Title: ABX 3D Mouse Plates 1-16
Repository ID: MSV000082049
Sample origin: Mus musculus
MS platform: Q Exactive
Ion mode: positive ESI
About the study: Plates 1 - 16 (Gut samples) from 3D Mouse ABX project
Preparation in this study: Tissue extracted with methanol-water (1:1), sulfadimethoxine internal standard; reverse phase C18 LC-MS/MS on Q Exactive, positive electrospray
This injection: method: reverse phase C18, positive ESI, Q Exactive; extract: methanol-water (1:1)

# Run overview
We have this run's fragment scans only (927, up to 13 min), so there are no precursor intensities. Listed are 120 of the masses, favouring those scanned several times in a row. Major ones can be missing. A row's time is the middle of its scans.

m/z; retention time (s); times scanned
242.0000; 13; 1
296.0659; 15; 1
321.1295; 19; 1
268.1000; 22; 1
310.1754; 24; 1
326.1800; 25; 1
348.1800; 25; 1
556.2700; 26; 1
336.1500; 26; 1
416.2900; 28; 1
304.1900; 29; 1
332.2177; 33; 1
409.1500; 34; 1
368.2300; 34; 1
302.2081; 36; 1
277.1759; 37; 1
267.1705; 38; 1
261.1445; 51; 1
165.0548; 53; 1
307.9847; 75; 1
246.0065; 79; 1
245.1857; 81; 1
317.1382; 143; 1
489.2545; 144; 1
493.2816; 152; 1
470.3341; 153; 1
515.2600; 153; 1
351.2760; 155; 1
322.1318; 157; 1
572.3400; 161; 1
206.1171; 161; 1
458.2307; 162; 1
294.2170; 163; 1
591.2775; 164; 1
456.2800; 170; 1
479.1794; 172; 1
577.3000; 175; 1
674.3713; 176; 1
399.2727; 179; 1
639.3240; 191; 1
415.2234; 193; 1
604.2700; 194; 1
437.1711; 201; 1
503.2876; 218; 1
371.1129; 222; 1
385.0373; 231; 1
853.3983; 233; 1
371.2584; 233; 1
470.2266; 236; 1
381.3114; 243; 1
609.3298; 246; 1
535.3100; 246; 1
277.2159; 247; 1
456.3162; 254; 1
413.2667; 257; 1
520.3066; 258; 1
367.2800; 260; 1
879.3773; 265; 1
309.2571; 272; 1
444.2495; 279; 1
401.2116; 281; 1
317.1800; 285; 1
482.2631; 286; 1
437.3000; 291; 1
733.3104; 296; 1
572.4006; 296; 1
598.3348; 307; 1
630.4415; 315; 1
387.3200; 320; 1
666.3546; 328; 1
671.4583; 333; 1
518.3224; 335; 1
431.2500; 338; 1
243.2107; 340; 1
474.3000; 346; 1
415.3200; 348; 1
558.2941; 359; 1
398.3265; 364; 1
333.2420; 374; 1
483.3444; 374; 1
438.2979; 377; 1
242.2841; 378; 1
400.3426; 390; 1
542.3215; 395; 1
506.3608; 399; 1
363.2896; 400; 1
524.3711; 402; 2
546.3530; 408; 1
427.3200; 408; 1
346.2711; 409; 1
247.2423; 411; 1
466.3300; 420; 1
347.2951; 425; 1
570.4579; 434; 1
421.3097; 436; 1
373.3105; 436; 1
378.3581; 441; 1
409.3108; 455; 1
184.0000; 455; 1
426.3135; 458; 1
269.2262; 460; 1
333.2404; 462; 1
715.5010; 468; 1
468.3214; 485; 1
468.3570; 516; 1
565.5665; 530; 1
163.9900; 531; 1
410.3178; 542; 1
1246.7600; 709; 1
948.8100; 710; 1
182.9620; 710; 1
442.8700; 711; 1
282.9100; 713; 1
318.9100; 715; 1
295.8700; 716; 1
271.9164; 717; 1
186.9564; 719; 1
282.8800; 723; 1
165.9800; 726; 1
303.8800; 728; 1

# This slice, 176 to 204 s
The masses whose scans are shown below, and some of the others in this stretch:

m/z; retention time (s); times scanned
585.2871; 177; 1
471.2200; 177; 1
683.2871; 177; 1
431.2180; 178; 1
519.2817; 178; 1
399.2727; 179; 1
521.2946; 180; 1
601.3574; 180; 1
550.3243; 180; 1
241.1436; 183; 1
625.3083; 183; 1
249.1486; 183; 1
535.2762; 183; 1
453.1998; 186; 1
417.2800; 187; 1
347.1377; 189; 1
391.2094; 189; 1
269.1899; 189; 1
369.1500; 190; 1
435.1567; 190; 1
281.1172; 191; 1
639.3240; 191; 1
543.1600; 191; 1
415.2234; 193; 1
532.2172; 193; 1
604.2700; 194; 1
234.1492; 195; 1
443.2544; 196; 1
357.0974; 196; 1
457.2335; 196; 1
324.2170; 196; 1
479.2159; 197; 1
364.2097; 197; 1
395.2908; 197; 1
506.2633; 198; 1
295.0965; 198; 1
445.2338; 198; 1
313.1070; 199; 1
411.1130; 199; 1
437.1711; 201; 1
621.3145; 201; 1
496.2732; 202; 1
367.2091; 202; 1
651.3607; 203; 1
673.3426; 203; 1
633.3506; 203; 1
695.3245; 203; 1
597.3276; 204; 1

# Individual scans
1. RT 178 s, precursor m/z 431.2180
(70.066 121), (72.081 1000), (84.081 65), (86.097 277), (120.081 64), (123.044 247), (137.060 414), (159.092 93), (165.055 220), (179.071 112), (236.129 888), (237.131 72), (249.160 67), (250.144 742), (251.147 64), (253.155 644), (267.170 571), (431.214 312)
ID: Likely formula C23H30N2O6 ([M+H]+, ion C23H31N2O6+). Estimated probability 0.99. Class: Phenols.
Peaks: 70.066: C4H8N+; 72.081: C4H10N+; 84.081: C5H10N+; 86.097: C5H12N+; 120.081: C8H10N+; 123.044: C7H7O2+; 137.060: C8H9O2+; 159.092: C10H11N2+; 165.055: C9H9O3+; 179.071: C10H11O3+; 236.129: C13H18NO3+; 249.160: C14H21N2O2+; 250.144: C14H20NO3+; 253.155: C13H21N2O3+; 267.170: C14H23N2O3+; 431.214: C23H31N2O6+ precursor
Structure candidates for C23H30N2O6 [M+H]+, most likely first: COc1cc(CCC(=O)NCCCCNC(=O)CCc2ccc(O)c(O)c2)ccc1O (in silico), p=0.20; COc1ccc(CCC(=O)NCCCCNC(=O)CCc2ccc(O)c(O)c2)cc1O (in silico), p=0.03; something else, p=0.77

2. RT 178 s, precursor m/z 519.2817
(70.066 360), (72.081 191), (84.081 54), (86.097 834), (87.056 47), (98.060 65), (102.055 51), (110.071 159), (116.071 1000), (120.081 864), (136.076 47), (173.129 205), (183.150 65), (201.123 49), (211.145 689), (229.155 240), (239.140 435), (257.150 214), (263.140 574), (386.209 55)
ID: Likely formula C26H38N4O7 ([M+H]+, ion C26H39N4O7+). Estimated probability 0.96.
Peaks: 70.066: C4H8N+; 72.081: C4H10N+; 84.081: C5H10N+; 86.097: C5H12N+; 87.056: C3H7N2O+; 98.060: C5H8NO+; 102.055: C4H8NO2+; 110.071: C5H8N3+; 116.071: C5H10NO2+; 120.081: C8H10N+; 136.076: C8H10NO+; 173.129: C8H17N2O2+; 183.150: C10H19N2O+; 201.123: C9H17N2O3+; 211.145: C11H19N2O2+; 229.155: C11H21N2O3+; 239.140: C12H19N2O3+; 257.150: C12H21N2O4+; 263.140: C14H19N2O3+; 386.209: C21H28N3O4+

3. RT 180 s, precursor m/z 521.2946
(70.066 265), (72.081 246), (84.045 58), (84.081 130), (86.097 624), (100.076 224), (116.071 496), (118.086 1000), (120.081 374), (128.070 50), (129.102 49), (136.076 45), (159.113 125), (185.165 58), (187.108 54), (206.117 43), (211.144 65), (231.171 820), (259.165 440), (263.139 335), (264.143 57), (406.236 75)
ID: Likely formula C26H40N4O7 ([M+H]+, ion C26H41N4O7+). Estimated probability 0.98.
Peaks: 70.066: C4H8N+; 72.081: C4H10N+; 84.045: C4H6NO+; 84.081: C5H10N+; 86.097: C5H12N+; 100.076: C5H10NO+; 116.071: C5H10NO2+; 118.086: C5H12NO2+; 120.081: C8H10N+; 128.070: C6H10NO2+; 129.102: C6H13N2O+; 136.076: C8H10NO+; 159.113: C7H15N2O2+; 185.165: C10H21N2O+; 187.108: C8H15N2O3+; 206.117: C12H16NO2+; 211.144: C11H19N2O2+; 231.171: C11H23N2O3+; 259.165: C12H23N2O4+; 263.139: C14H19N2O3+

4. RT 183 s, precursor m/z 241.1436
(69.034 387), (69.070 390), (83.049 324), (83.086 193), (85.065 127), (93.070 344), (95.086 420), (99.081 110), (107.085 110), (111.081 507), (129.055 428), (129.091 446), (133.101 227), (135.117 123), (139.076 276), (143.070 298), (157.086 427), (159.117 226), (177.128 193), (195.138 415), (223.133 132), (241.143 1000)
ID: Formula C13H20O4 ([M+H]+), rings plus double bonds: 4. No structure assigned.
Peaks: 69.034: C4H5O+; 69.070: C5H9+; 83.049: C5H7O+; 83.086: C6H11+; 85.065: C5H9O+; 93.070: C7H9+; 95.086: C7H11+; 99.081: C6H11O+; 107.085: C8H11+; 111.081: C7H11O+; 129.055: C6H9O3+; 129.091: C7H13O2+; 133.101: C10H13+; 135.117: C10H15+; 139.076: C8H11O2+; 143.070: C7H11O3+ loss of C6H10O; 157.086: C8H13O3+ loss of C5H8O; 159.117: C12H15+; 177.128: C12H17O+ loss of CH2O2 + H2O; 195.138: C12H19O2+ loss of CH2O2; 223.133: C13H19O3+ loss of H2O; 241.143: C13H21O4+ precursor

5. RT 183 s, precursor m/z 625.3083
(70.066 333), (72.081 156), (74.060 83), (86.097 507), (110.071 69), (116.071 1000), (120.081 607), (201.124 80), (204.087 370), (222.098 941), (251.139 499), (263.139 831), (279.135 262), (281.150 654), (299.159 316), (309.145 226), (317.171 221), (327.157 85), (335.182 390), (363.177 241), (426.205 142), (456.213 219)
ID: Likely formula C29H44N4O11 ([M+H]+, ion C29H45N4O11+). Estimated probability 0.93.
Peaks: 70.066: C4H8N+; 72.081: C4H10N+; 74.060: C3H8NO+; 86.097: C5H12N+; 110.071: C5H8N3+; 116.071: C5H10NO2+; 120.081: C8H10N+; 201.124: C9H17N2O3+; 204.087: C8H14NO5+; 222.098: C8H16NO6+; 251.139: C13H19N2O3+; 263.139: C14H19N2O3+; 279.135: C14H19N2O4+; 281.150: C14H21N2O4+; 299.159: C14H23N2O5+; 309.145: C15H21N2O5+; 317.171: C14H25N2O6+; 327.157: C15H23N2O6+; 335.182: C14H27N2O7+; 363.177: C15H27N2O8+; 426.205: C25H30O6+•; 456.213: C26H32O7+•
Structure candidates for C29H44N4O11 [M+H]+, most likely first: CCC(C)C(NC(=O)C(CO)NCC(=O)C(O)C(O)C(O)CO)C(=O)NC(Cc1ccccc1)C(=O)N1CCCC1C(=O)O (in silico), p=0.07; CC(C)CC(NC(=O)C(CO)NCC(=O)C(O)C(O)C(O)CO)C(=O)NC(Cc1ccccc1)C(=O)N1CCCC1C(=O)O (in silico), p=0.05; something else, p=0.88

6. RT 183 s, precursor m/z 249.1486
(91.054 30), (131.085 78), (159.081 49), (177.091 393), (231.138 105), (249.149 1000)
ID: Ion formula C15H21O3+; adduct and structure open. Estimated probability 1.00.
Peaks: 91.054: C7H7+; 131.085: C10H11+; 159.081: C11H11O+ loss of C4H10O2; 177.091: C11H13O2+ loss of C4H8O; 231.138: C15H19O2+ loss of H2O; 249.149: C15H21O3+ precursor

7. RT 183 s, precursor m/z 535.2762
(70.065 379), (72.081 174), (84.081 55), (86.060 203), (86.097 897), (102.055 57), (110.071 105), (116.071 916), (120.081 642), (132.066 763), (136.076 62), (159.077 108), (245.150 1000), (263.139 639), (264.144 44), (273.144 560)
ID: Ion formula C26H39N4O8+; adduct and structure open. Estimated probability 0.94.
Peaks: 70.065: C4H8N+; 72.081: C4H10N+; 84.081: C5H10N+; 86.060: C4H8NO+; 86.097: C5H12N+; 102.055: C4H8NO2+; 110.071: C5H8N3+; 116.071: C5H10NO2+; 120.081: C8H10N+; 132.066: C5H10NO3+; 136.076: C8H10NO+; 159.077: C6H11N2O3+; 245.150: C11H21N2O4+; 263.139: C14H19N2O3+; 273.144: C12H21N2O5+

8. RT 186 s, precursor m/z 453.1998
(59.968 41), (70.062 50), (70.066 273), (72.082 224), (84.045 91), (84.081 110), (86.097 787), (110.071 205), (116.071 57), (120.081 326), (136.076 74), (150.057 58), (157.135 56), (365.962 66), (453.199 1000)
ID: Best ion formula, uncertain: C23H30N2NaO6+. Another ion of the same compound would help confirm this. Estimated probability 0.85.
Peaks: 70.066: C4H8N+; 72.082: C4H10N+; 84.045: C4H6NO+; 84.081: C5H10N+; 86.097: C5H12N+; 116.071: C5H10NO2+; 120.081: C8H10N+; 136.076: C8H10NO+; 453.199: C23H30N2NaO6+ precursor

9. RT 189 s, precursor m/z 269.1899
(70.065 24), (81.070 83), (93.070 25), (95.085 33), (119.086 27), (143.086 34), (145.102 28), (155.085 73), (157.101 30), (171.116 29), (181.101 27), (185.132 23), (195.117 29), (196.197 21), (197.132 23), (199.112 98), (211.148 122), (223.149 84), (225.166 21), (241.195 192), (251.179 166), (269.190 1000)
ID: Formula only (level 4): ion C19H25O+; adduct uncertain.
Peaks: 81.070: C6H9+; 93.070: C7H9+; 95.085: C7H11+; 119.086: C9H11+; 143.086: C11H11+; 145.102: C11H13+; 155.085: C12H11+; 157.101: C12H13+; 171.116: C13H15+ loss of C6H10O; 181.101: C14H13+ loss of C5H12O; 185.132: C14H17+ loss of C5H8O; 195.117: C15H15+ loss of C4H10O; 197.132: C15H17+ loss of C4H8O; 199.112: C14H15O+ loss of C5H10; 211.148: C16H19+ loss of C3H6O; 223.149: C17H19+ loss of C2H6O; 241.195: C18H25+ loss of CO; 251.179: C19H23+ loss of H2O; 269.190: C19H25O+ precursor

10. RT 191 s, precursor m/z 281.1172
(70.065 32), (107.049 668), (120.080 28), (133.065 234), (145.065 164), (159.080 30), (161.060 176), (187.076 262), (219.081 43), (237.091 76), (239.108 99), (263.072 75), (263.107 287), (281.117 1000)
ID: Ion formula C18H17O3+; adduct and structure open. Estimated probability 1.00.
Peaks: 107.049: C7H7O+; 133.065: C9H9O+; 145.065: C10H9O+; 159.080: C11H11O+; 161.060: C10H9O2+; 187.076: C12H11O2+ loss of C6H6O; 219.081: C16H11O+ loss of C2H6O2; 237.091: C16H13O2+ loss of C2H4O; 239.108: C16H15O2+ loss of C2H2O; 263.107: C18H15O2+ loss of H2O; 281.117: C18H17O3+ precursor

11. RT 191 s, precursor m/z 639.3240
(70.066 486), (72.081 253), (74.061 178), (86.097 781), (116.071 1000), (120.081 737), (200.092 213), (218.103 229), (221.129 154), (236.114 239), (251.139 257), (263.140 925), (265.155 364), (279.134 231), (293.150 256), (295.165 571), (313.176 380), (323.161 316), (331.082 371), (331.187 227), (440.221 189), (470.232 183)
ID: Likely formula C30H46N4O11 ([M+H]+, ion C30H47N4O11+). Estimated probability 0.91. Class: Carboxylic acids and derivatives.
Peaks: 70.066: C4H8N+; 72.081: C4H10N+; 74.061: C3H8NO+; 86.097: C5H12N+; 116.071: C5H10NO2+; 120.081: C8H10N+; 200.092: C9H14NO4+; 218.103: C9H16NO5+; 221.129: C12H17N2O2+; 236.114: C9H18NO6+; 251.139: C13H19N2O3+; 263.140: C14H19N2O3+; 265.155: C14H21N2O3+; 279.134: C14H19N2O4+; 293.150: C15H21N2O4+; 295.165: C15H23N2O4+; 313.176: C15H25N2O5+; 323.161: C16H23N2O5+; 331.187: C15H27N2O6+; 440.221: C26H32O6+•; 470.232: C27H34O7+•
Structure candidates for C30H46N4O11 [M+H]+, most likely first: CC(C)CC(NC(=O)C(NCC(=O)C(O)C(O)C(O)CO)C(C)O)C(=O)NC(Cc1ccccc1)C(=O)N1CCCC1C(=O)O (in silico), p=0.11; CCC(C)C(NC(=O)C(NCC(=O)C(O)C(O)C(O)CO)C(C)O)C(=O)NC(Cc1ccccc1)C(=O)N1CCCC1C(=O)O (in silico), p=0.10; something else, p=0.79

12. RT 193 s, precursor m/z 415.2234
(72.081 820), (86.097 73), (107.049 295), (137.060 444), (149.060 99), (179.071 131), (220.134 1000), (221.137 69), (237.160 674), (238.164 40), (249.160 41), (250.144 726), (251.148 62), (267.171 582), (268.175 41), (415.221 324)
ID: Likely formula C23H30N2O5 ([M+H]+, ion C23H31N2O5+). Estimated probability 1.00.
Peaks: 72.081: C4H10N+; 86.097: C5H12N+; 107.049: C7H7O+; 137.060: C8H9O2+; 149.060: C9H9O2+; 179.071: C10H11O3+; 220.134: C13H18NO2+; 237.160: C13H21N2O2+; 249.160: C14H21N2O2+; 250.144: C14H20NO3+; 267.171: C14H23N2O3+; 415.221: C23H31N2O5+ precursor
Structure candidates for C23H30N2O5 [M+H]+, most likely first: COc1cc(CCC(=O)NCCCCNC(=O)CCc2ccc(O)cc2)ccc1O (in silico), p=0.21; something else, p=0.79

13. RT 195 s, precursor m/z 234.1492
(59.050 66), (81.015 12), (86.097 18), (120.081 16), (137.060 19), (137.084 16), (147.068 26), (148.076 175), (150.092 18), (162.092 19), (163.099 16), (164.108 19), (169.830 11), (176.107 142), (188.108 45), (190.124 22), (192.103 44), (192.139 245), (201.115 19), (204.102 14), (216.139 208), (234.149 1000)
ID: Ion formula C14H20NO2+; adduct and structure open. Estimated probability 0.97.
Peaks: 59.050: C3H7O+; 86.097: C5H12N+; 120.081: C8H10N+; 137.060: C8H9O2+ loss of C6H11N; 147.068: C9H9NO+•; 148.076: C9H10NO+ loss of C5H10O; 150.092: C9H12NO+ loss of C5H8O; 162.092: C10H12NO+ loss of C4H8O; 164.108: C10H14NO+ loss of C4H6O; 176.107: C11H14NO+ loss of C3H6O; 188.108: C12H14NO+ loss of C2H6O; 192.103: C11H14NO2+ loss of C3H6; 192.139: C12H18NO+ loss of C2H2O; 204.102: C12H14NO2+ loss of C2H6; 216.139: C14H18NO+ loss of H2O; 234.149: C14H20NO2+ precursor

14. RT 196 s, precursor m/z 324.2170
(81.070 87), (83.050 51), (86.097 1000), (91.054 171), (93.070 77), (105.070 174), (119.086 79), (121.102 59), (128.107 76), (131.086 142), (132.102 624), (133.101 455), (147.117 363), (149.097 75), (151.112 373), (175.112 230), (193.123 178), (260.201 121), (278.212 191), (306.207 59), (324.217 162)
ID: Level 2: JA-L-Ile | C18H29NO4 | [M+H]+ | C1CC(CC(=O)NC(C(=O)O)C(C)CC)C(CC=CCC)C1=O Regioisomers cannot be ruled out by MS2.
Peaks: 81.070: C6H9+; 83.050: C5H7O+; 86.097: C5H12N+; 91.054: C7H7+; 93.070: C7H9+; 105.070: C8H9+; 119.086: C9H11+; 121.102: C9H13+; 128.107: C7H14NO+; 131.086: C10H11+; 132.102: C6H14NO2+; 133.101: C10H13+; 147.117: C11H15+; 149.097: C10H13O+; 151.112: C10H15O+; 175.112: C12H15O+; 193.123: C12H17O2+; 260.201: C17H26NO+ loss of CH2O2 + H2O; 278.212: C17H28NO2+ loss of CH2O2; 306.207: C18H28NO3+ loss of H2O; 324.217: C18H30NO4+ precursor

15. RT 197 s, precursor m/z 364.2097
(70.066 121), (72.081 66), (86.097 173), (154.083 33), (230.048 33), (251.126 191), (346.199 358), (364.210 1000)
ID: Likely formula C18H31NO5 ([M+Na]+, ion C18H31NNaO5+). Estimated probability 0.96.
Peaks: 70.066: C4H8N+; 72.081: C4H10N+; 86.097: C5H12N+; 154.083: C6H13NNaO2+; 251.126: C12H20NaO4+; 346.199: C18H29NNaO4+ loss of H2O; 364.210: C18H31NNaO5+ precursor

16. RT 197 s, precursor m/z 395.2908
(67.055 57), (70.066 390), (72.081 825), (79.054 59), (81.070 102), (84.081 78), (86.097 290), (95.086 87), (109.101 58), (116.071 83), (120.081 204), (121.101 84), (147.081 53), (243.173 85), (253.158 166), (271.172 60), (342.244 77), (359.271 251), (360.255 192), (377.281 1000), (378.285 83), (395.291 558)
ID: Likely formula C22H38N2O4 ([M+H]+, ion C22H39N2O4+). Estimated probability 0.90.
Peaks: 67.055: C5H7+; 70.066: C4H8N+; 72.081: C4H10N+; 79.054: C6H7+; 81.070: C6H9+; 84.081: C5H10N+; 86.097: C5H12N+; 95.086: C7H11+; 109.101: C8H13+; 116.071: C5H10NO2+; 120.081: C8H10N+; 121.101: C9H13+; 147.081: C10H11O+; 342.244: C22H32NO2+ loss of 2 H2O + NH3; 359.271: C22H35N2O2+ loss of 2 H2O; 360.255: C22H34NO3+ loss of H2O + NH3; 377.281: C22H37N2O3+ loss of H2O; 395.291: C22H39N2O4+ precursor

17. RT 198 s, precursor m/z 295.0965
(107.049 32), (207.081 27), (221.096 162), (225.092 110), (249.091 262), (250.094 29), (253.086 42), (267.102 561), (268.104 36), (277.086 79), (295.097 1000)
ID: Ion formula C18H15O4+; adduct and structure open. Estimated probability 1.00.
Peaks: 107.049: C7H7O+; 207.081: C15H11O+ loss of C3H4O3; 221.096: C16H13O+ loss of C2H2O3; 225.092: C15H13O2+ loss of C3H2O2; 249.091: C17H13O2+ loss of CH2O2; 253.086: C16H13O3+ loss of C2H2O; 267.102: C17H15O3+ loss of CO; 277.086: C18H13O3+ loss of H2O; 295.097: C18H15O4+ precursor

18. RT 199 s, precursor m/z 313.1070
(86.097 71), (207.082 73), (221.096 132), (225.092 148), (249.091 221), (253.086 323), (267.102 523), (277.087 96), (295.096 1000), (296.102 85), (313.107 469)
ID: Likely formula C18H16O5 ([M+H]+, ion C18H17O5+). Estimated probability 0.90.
Peaks: 207.082: C15H11O+; 221.096: C16H13O+ loss of C2H4O4; 225.092: C15H13O2+ loss of C3H4O3; 249.091: C17H13O2+ loss of CH2O2 + H2O; 253.086: C16H13O3+ loss of C2H4O2; 267.102: C17H15O3+ loss of CH2O2; 277.087: C18H13O3+ loss of 2 H2O; 295.096: C18H15O4+ loss of H2O; 313.107: C18H17O5+ precursor

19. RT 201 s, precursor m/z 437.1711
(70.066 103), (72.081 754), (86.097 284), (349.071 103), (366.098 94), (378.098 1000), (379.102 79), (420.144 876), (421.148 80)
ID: Best ion formula, uncertain: C24H25N2O6+. Estimated probability 0.82.
Peaks: 70.066: C4H8N+; 72.081: C4H10N+; 86.097: C5H12N+; 349.071: C20H13O6+ loss of C4H12N2; 366.098: C20H16NO6+ loss of C4H9N; 378.098: C21H16NO6+ loss of C3H9N; 420.144: C24H22NO6+ loss of NH3

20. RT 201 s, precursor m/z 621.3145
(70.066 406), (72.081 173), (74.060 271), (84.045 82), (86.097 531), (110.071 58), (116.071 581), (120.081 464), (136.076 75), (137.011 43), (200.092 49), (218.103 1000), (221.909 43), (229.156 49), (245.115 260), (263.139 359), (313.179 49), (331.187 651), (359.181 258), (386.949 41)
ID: By mass alone: 136.076 C8H10NO+, 120.081 C8H10N+, 116.071 C5H10NO2+, 110.071 C5H8N3+, 86.097 C5H12N+, 84.045 C4H6NO+, 74.060 C3H8NO+, 72.081 C4H10N+, 70.066 C4H8N+.

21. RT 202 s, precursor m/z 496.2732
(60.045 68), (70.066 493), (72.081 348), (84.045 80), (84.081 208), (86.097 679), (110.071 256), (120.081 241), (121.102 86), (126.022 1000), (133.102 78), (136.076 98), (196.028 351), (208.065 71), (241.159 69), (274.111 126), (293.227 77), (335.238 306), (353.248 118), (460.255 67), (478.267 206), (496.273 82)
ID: Likely formula C26H41NO6S ([M+H]+, ion C26H42NO6S+). Estimated probability 0.81.
Peaks: 60.045: C2H6NO+; 70.066: C4H8N+; 72.081: C4H10N+; 84.045: C4H6NO+; 84.081: C5H10N+; 86.097: C5H12N+; 120.081: C8H10N+; 121.102: C9H13+; 126.022: C2H8NO3S+; 133.102: C10H13+; 136.076: C8H10NO+; 196.028: C5H10NO5S+; 208.065: C7H14NO4S+; 241.159: C17H21O+; 274.111: C12H20NO4S+; 293.227: C22H29+; 335.238: C24H31O+; 353.248: C24H33O2+; 496.273: C26H42NO6S+ precursor

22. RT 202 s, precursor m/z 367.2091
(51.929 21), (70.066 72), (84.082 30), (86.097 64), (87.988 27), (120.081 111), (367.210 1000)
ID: By mass alone: 120.081 C8H10N+, 86.097 C5H12N+, 84.082 C5H10N+, 70.066 C4H8N+.

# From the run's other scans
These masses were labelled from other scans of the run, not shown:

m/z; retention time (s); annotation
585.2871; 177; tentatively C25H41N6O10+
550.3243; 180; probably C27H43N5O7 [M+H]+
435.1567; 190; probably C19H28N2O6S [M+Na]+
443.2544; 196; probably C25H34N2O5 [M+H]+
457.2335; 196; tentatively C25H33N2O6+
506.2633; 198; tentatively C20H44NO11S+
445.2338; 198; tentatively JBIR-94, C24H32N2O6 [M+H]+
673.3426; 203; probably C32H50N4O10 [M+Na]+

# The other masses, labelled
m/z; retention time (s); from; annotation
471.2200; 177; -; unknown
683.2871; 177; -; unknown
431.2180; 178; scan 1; probably C23H30N2O6 [M+H]+
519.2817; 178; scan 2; probably C26H38N4O7 [M+H]+
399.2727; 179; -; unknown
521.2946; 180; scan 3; probably C26H40N4O7 [M+H]+
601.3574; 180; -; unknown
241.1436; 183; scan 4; probably C13H20O4 [M+H]+
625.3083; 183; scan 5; probably C29H44N4O11 [M+H]+
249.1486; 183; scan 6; C15H21O3+
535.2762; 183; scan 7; C26H39N4O8+
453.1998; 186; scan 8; tentatively C23H30N2NaO6+
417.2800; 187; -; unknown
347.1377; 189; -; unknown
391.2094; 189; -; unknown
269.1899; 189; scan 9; C19H25O+
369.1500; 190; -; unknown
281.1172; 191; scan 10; C18H17O3+
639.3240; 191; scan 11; probably C30H46N4O11 [M+H]+
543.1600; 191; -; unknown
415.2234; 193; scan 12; probably C23H30N2O5 [M+H]+
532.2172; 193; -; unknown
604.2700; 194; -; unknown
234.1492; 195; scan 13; C14H20NO2+
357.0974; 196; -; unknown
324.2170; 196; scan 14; putatively JA-L-Ile or an isomer, C18H29NO4 [M+H]+
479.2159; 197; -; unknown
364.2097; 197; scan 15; probably C18H31NO5 [M+Na]+
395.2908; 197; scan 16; probably C22H38N2O4 [M+H]+
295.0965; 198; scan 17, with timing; probably [M+H-H2O]+ of the molecule that gives 313.1070 (C18H16O5)
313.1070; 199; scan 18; probably C18H16O5 [M+H]+
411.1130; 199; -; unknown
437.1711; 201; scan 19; tentatively C24H25N2O6+
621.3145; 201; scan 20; unknown
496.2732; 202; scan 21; probably C26H41NO6S [M+H]+
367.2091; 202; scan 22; unknown
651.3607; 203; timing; probably [M+H]+ of the molecule that gives 673.3426 (C32H50N4O10)
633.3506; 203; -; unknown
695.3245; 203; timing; probably [M+2Na-H]+ of the molecule that gives 673.3426 (C32H50N4O10)
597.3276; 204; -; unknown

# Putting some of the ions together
- At 199 s, 2 masses probably come from one molecule, C18H16O5: 313.1070 [M+H]+ and 295.0965 [M+H-H2O]+.
- At 203 s, 3 masses probably come from one molecule, C32H50N4O10: 673.3426 [M+Na]+, 651.3607 [M+H]+ and 695.3245 [M+2Na-H]+.